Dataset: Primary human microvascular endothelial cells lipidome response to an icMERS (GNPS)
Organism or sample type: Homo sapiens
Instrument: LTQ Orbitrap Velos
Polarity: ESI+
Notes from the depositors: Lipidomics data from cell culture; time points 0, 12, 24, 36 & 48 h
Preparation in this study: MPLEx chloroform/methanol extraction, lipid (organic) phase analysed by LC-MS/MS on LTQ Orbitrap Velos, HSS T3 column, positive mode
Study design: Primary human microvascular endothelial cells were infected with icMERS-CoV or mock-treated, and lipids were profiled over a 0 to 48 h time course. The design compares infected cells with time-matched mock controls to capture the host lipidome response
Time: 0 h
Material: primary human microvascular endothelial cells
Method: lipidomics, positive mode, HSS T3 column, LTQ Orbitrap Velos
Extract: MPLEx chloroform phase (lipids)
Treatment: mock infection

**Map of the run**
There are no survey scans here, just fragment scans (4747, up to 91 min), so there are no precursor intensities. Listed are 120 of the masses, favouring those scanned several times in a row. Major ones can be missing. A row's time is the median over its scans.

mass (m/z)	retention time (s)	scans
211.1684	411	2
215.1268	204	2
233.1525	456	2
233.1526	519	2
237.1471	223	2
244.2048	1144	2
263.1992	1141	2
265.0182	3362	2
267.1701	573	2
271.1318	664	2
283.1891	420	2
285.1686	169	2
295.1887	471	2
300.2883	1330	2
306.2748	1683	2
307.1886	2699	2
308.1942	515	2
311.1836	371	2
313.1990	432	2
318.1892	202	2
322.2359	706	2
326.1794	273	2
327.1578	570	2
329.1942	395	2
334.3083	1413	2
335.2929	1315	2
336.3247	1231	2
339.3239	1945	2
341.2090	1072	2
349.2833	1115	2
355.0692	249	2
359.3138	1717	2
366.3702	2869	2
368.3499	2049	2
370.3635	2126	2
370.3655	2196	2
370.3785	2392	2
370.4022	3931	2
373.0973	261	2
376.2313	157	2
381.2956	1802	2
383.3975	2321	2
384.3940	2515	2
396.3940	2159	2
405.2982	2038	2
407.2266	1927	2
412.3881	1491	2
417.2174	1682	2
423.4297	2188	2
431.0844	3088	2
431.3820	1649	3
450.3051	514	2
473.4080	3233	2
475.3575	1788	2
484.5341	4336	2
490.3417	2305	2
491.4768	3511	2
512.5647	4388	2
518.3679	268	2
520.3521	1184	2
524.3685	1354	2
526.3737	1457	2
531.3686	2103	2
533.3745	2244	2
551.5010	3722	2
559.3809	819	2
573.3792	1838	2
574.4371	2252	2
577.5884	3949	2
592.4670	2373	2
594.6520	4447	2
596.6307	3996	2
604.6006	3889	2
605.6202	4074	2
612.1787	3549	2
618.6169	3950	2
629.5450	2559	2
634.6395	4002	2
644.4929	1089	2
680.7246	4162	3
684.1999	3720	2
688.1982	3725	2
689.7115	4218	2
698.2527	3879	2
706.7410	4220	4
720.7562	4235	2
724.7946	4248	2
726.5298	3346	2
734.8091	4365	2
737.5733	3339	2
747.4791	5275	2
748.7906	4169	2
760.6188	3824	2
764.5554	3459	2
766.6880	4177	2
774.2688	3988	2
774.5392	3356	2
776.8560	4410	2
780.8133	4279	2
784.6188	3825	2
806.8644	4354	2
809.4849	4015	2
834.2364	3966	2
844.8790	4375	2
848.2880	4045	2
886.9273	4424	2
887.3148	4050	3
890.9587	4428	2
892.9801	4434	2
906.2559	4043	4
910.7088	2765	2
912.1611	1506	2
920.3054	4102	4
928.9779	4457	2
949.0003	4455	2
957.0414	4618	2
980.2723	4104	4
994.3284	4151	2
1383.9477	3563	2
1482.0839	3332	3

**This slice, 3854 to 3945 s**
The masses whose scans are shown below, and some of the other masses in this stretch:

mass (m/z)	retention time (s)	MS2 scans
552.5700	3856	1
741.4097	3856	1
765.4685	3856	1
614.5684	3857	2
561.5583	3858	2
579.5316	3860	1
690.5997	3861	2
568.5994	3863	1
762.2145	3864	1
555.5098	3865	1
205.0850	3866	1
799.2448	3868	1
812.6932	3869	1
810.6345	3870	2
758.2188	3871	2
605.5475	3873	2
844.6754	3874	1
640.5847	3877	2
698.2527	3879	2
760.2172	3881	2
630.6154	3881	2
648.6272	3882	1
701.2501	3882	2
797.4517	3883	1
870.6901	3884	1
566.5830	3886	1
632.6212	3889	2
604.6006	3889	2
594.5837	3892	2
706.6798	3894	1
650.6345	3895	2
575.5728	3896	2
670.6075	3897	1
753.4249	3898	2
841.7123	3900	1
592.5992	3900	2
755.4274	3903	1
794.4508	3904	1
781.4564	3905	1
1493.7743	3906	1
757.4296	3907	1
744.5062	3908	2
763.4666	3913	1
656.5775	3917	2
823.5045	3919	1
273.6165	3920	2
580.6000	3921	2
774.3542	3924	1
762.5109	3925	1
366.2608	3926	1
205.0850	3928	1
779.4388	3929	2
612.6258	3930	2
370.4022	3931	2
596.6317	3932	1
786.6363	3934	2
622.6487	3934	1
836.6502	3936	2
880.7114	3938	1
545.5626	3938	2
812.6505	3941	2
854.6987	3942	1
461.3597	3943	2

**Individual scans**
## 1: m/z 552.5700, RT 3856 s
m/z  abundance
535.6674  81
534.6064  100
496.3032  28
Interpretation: Best ion formula, uncertain: C36H74NO2+.

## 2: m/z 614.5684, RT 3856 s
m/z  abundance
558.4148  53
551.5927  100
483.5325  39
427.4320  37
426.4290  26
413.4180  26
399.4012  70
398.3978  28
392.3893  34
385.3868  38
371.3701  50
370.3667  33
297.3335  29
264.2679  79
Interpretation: Best ion formula, uncertain: C37H76NO5+. This scan alone may not settle the call.

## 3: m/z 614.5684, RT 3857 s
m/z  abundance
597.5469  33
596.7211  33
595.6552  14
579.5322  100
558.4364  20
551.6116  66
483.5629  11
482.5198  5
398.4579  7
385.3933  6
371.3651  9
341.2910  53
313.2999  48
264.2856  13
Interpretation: Best ion formula, uncertain: C37H76NO5+.

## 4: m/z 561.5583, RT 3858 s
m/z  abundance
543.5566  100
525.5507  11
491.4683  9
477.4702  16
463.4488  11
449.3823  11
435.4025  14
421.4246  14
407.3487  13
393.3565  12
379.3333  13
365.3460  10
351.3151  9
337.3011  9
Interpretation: Best ion formula, uncertain: C38H73O2+. Some main peaks are unassigned, so the spectrum may be mixed.

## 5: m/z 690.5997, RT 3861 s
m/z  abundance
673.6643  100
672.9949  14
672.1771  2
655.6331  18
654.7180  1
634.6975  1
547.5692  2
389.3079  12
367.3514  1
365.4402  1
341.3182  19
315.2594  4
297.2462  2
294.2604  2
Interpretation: Likely inorganic or metal-containing ion.

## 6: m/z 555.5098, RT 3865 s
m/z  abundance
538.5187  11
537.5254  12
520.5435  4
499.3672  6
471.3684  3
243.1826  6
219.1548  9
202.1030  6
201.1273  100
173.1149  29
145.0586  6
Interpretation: Formula candidates: C38H67O2+ 0.16. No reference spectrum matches.

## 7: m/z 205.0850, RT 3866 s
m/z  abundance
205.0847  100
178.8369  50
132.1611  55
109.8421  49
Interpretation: Best ion formula, uncertain: C12H13O3+.

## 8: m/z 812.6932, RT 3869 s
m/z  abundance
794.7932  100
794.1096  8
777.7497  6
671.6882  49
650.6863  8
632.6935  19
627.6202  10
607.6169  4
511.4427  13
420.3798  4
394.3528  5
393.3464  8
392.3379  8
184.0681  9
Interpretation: Best ion formula, uncertain: C48H94NO8+. This scan alone may not settle the call. Some main peaks are unassigned, so the spectrum may be mixed.

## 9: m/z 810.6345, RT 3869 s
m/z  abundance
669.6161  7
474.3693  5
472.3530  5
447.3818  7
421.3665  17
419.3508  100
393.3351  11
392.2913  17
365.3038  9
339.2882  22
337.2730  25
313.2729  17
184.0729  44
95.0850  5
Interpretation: Best ion formula, uncertain: C47H89NO7P+. Class: Glycerophospholipids.
Fragment ions:
669.6161: C45H81O3+ (loss of C2H8NO4P)
474.3693: C26H53NO4P+
472.3530: C26H51NO4P+
447.3818: C29H51O3+
421.3665: C27H49O3+
419.3508: C27H47O3+
393.3351: C25H45O3+
392.2913: C20H43NO4P+
365.3038: C23H41O3+
339.2882: C21H39O3+
337.2730: C21H37O3+
313.2729: C19H37O3+
184.0729: C5H15NO4P+
95.0850: C7H11+

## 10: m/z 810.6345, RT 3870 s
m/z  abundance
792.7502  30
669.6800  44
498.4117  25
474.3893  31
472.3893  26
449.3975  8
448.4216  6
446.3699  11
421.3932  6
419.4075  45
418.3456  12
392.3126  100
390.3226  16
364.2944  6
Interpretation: Best ion formula, uncertain: C47H89NO7P+. This scan alone may not settle the call.

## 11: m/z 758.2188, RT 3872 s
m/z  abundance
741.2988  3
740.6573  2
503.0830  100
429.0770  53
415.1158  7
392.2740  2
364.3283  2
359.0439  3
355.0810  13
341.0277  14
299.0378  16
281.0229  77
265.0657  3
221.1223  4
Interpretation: Likely siloxane background ion. This scan alone may not settle the call.

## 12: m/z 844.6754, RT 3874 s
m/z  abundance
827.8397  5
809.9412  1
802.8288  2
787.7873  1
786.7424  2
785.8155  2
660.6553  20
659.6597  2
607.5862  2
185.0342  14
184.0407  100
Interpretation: Best ion formula, uncertain: C48H95NO8P+.

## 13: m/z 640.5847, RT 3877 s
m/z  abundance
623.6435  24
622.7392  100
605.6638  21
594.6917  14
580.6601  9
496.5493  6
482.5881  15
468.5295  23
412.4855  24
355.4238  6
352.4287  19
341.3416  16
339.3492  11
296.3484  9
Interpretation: Best ion formula, uncertain: C39H78NO5+.

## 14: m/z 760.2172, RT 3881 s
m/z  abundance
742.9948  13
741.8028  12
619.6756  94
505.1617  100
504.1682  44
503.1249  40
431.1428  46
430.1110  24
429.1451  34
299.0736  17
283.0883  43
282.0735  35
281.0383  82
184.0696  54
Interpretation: Likely siloxane background ion. This scan alone may not settle the call.

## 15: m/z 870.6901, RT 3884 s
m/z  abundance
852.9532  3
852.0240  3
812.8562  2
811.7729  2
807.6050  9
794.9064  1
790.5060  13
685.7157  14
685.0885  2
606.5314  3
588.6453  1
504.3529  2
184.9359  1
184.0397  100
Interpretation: Best ion formula, uncertain: C50H97NO8P+.

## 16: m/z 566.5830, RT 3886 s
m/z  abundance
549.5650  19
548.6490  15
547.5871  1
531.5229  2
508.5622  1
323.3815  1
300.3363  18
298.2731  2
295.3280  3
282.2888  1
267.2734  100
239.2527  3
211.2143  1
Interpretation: Best ion formula, uncertain: C37H76NO2+. This scan alone may not settle the call. Some main peaks are unassigned, so the spectrum may be mixed.

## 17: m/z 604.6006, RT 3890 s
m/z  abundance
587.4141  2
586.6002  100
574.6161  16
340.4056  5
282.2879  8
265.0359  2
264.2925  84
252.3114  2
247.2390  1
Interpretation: Best ion formula, uncertain: C40H78NO2+. This scan alone may not settle the call. Some main peaks are unassigned, so the spectrum may be mixed.

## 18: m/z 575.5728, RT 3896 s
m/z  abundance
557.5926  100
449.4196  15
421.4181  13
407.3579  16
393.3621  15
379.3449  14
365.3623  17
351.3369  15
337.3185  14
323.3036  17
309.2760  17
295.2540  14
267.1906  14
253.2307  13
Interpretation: Best ion formula, uncertain: C39H75O2+. Another ion of the same compound would help confirm this. Some main peaks are unassigned, so the spectrum may be mixed.

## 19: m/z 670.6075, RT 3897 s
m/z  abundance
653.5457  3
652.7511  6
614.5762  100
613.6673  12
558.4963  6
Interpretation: Likely inorganic or metal-containing ion.

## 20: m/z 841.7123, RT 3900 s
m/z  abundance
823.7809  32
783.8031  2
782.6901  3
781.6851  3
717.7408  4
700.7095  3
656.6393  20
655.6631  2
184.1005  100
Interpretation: Probably SM 44:2;O2, C49H97N2O6P, as [M+H]+. This scan alone may not settle the call.

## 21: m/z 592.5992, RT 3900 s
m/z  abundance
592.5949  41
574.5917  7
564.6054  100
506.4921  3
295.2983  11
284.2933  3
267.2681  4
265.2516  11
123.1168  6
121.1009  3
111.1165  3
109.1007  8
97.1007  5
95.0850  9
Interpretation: Ion formula C39H78NO2+; adduct and structure open.
Fragment ions:
592.5949: C39H78NO2+ (precursor)
574.5917: C39H76NO+ (loss of H2O)
564.6054: C38H78NO+ (loss of CO)
295.2983: C20H39O+
265.2516: C18H33O+
123.1168: C9H15+
109.1007: C8H13+
97.1007: C7H13+
95.0850: C7H11+

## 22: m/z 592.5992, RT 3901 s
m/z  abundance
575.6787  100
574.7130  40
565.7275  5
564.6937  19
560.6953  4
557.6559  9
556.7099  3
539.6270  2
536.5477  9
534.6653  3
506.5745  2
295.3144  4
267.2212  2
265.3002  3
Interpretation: Likely inorganic or metal-containing ion.

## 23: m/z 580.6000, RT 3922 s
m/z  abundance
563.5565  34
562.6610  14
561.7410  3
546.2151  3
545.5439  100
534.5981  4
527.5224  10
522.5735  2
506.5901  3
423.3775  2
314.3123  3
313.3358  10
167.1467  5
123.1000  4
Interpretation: Best ion formula, uncertain: C38H78NO2+. This scan alone may not settle the call. Some main peaks are unassigned, so the spectrum may be mixed.

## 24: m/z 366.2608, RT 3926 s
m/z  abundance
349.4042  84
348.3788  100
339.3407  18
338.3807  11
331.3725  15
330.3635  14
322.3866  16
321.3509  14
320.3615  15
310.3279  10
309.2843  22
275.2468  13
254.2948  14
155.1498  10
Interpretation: Best ion formula, uncertain: C21H36NO4+. This scan alone may not settle the call.

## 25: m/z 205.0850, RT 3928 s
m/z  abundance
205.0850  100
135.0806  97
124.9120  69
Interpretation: Best ion formula, uncertain: C12H13O3+. This scan alone may not settle the call.
Fragment ions:
205.0850: C12H13O3+ (precursor)
135.0806: C9H11O+ (loss of C3H2O2)

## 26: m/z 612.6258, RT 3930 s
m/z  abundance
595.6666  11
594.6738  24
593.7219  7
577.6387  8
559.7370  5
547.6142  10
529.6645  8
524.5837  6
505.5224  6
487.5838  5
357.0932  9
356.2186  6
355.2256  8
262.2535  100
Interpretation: Best ion formula, uncertain: C39H82NO3+. Another ion of the same compound would help confirm this.

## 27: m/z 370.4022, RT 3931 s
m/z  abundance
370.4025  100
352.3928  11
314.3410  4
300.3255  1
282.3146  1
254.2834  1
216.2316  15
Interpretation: Ion C24H52NO+, likely [M+H]+ of C24H51NO; structure open. Class: Organonitrogen compounds.
Fragment ions:
370.4025: C24H52NO+ (precursor)
352.3928: C24H50N+ (loss of H2O)
314.3410: C20H44NO+ (loss of C4H8)
300.3255: C19H42NO+ (loss of C5H10)
282.3146: C19H40N+ (loss of C5H12O)
254.2834: C17H36N+ (loss of C7H16O)
216.2316: C13H30NO+ (loss of C11H22)

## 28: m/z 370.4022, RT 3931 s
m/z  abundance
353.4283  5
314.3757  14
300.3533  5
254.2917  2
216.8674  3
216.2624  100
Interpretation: Ion formula C24H52NO+; adduct and structure open. This scan alone may not settle the call.

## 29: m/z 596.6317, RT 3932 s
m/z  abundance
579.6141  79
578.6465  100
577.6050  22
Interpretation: Best ion formula, uncertain: C39H82NO2+.

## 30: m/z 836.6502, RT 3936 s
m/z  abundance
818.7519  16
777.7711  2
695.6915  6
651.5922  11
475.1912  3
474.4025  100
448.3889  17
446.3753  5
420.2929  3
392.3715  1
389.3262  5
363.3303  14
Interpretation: Best ion formula, uncertain: C49H91NO7P+. This scan alone may not settle the call.

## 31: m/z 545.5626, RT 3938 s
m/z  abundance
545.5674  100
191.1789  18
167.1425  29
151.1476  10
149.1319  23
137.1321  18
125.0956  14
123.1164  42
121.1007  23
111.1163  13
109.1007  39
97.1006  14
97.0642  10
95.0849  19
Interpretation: Formula candidates: C38H73O+ 0.87. Under C38H73O+: fragments: 191.1789 C14H23+, 167.1425 C11H19O+, 151.1476 C11H19+, 149.1319 C11H17+, 137.1321 C10H17+, 125.0956 C8H13O+, 123.1164 C9H15+, 121.1007 C9H13+, 111.1163 C8H15+, 109.1007 C8H13+, 97.1006 C7H13+, 97.0642 C6H9O+, 95.0849 C7H11+. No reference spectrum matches.

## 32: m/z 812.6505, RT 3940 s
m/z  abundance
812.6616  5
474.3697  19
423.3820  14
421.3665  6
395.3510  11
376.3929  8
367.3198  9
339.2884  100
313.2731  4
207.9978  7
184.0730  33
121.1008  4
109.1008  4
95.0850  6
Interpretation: Ion C47H91NO7P+, likely [M+H]+ of C47H90NO7P; structure open. Class: Glycerophospholipids.
Fragment ions:
474.3697: C26H53NO4P+
423.3820: C27H51O3+
421.3665: C27H49O3+
395.3510: C25H47O3+
376.3929: C26H50N+
367.3198: C23H43O3+
339.2884: C21H39O3+
313.2731: C19H37O3+
184.0730: C5H15NO4P+
109.1008: C8H13+
95.0850: C7H11+

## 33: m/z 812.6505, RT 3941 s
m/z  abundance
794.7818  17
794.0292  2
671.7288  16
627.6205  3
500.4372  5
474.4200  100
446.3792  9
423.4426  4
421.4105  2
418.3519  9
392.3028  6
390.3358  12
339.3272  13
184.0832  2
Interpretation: Ion C47H91NO7P+, likely [M+H]+ of C47H90NO7P; structure open. Class: Glycerophospholipids. This scan alone may not settle the call.
Fragment ions:
390.3358: C25H44NO2+

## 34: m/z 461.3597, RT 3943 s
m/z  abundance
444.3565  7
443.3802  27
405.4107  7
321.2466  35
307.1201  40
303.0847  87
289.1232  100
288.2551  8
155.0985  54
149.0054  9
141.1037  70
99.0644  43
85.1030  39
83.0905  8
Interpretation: Ion formula C29H49O4+; adduct and structure open. This scan alone may not settle the call. Some main peaks are unassigned, so the spectrum may be mixed.

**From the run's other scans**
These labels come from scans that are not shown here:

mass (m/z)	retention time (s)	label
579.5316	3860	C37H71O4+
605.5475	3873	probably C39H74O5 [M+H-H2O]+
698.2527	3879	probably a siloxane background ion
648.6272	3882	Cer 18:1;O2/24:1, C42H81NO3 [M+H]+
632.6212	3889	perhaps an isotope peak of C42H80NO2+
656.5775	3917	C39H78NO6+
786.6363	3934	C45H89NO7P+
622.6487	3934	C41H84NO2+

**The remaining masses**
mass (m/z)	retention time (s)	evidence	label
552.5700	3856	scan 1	tentatively C36H74NO2+
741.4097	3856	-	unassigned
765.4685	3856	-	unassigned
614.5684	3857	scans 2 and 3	tentatively C37H76NO5+
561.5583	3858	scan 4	tentatively C38H73O2+ (the spectrum may be mixed)
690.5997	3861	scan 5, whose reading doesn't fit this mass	unassigned
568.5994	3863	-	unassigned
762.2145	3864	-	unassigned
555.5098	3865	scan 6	unassigned
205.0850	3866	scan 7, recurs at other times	tentatively C12H13O3+ (perhaps background, or a peak's tail)
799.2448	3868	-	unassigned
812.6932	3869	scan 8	tentatively C48H94NO8+ (the spectrum may be mixed)
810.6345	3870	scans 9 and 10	tentatively C47H89NO7P+
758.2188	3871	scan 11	probably a siloxane background ion
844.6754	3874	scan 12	tentatively C48H95NO8P+
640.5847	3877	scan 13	tentatively C39H78NO5+
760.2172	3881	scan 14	probably a siloxane background ion
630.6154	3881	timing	probably [M+H-H2O]+ of the molecule that gives 648.6272 (Cer 18:1;O2/24:1)
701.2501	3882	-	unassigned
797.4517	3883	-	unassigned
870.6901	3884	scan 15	tentatively C50H97NO8P+
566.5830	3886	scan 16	tentatively C37H76NO2+ (the spectrum may be mixed)
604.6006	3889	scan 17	tentatively C40H78NO2+ (the spectrum may be mixed)
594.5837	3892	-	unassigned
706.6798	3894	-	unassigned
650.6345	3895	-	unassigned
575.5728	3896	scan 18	tentatively C39H75O2+ (the spectrum may be mixed)
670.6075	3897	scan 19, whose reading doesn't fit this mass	unassigned
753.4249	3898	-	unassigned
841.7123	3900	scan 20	likely SM 44:2;O2, C49H97N2O6P [M+H]+
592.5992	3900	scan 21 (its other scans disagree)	C39H78NO2+
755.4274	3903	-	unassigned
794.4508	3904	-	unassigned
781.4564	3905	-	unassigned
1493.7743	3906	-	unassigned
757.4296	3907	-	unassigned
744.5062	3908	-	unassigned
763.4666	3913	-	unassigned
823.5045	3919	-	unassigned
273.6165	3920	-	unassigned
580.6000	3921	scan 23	tentatively C38H78NO2+ (the spectrum may be mixed)
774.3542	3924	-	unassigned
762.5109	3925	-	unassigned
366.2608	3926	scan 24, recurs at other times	tentatively C21H36NO4+ (perhaps background, or a peak's tail)
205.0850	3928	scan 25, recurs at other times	tentatively C12H13O3+ (perhaps background, or a peak's tail)
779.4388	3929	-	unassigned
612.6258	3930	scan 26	tentatively C39H82NO3+
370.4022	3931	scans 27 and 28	probably C24H51NO [M+H]+
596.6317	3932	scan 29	tentatively C39H82NO2+
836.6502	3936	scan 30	tentatively C49H91NO7P+
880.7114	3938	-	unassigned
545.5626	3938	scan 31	unassigned
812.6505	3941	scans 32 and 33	probably C47H90NO7P [M+H]+
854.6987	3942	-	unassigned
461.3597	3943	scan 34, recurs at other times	probably C29H49O4+ (the spectrum may be mixed) (perhaps background, or a peak's tail)

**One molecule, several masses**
- At 3882 s, 2 masses probably come from one molecule, Cer 18:1;O2/24:1 (C42H81NO3): 648.6272 [M+H]+ and 630.6154 [M+H-H2O]+.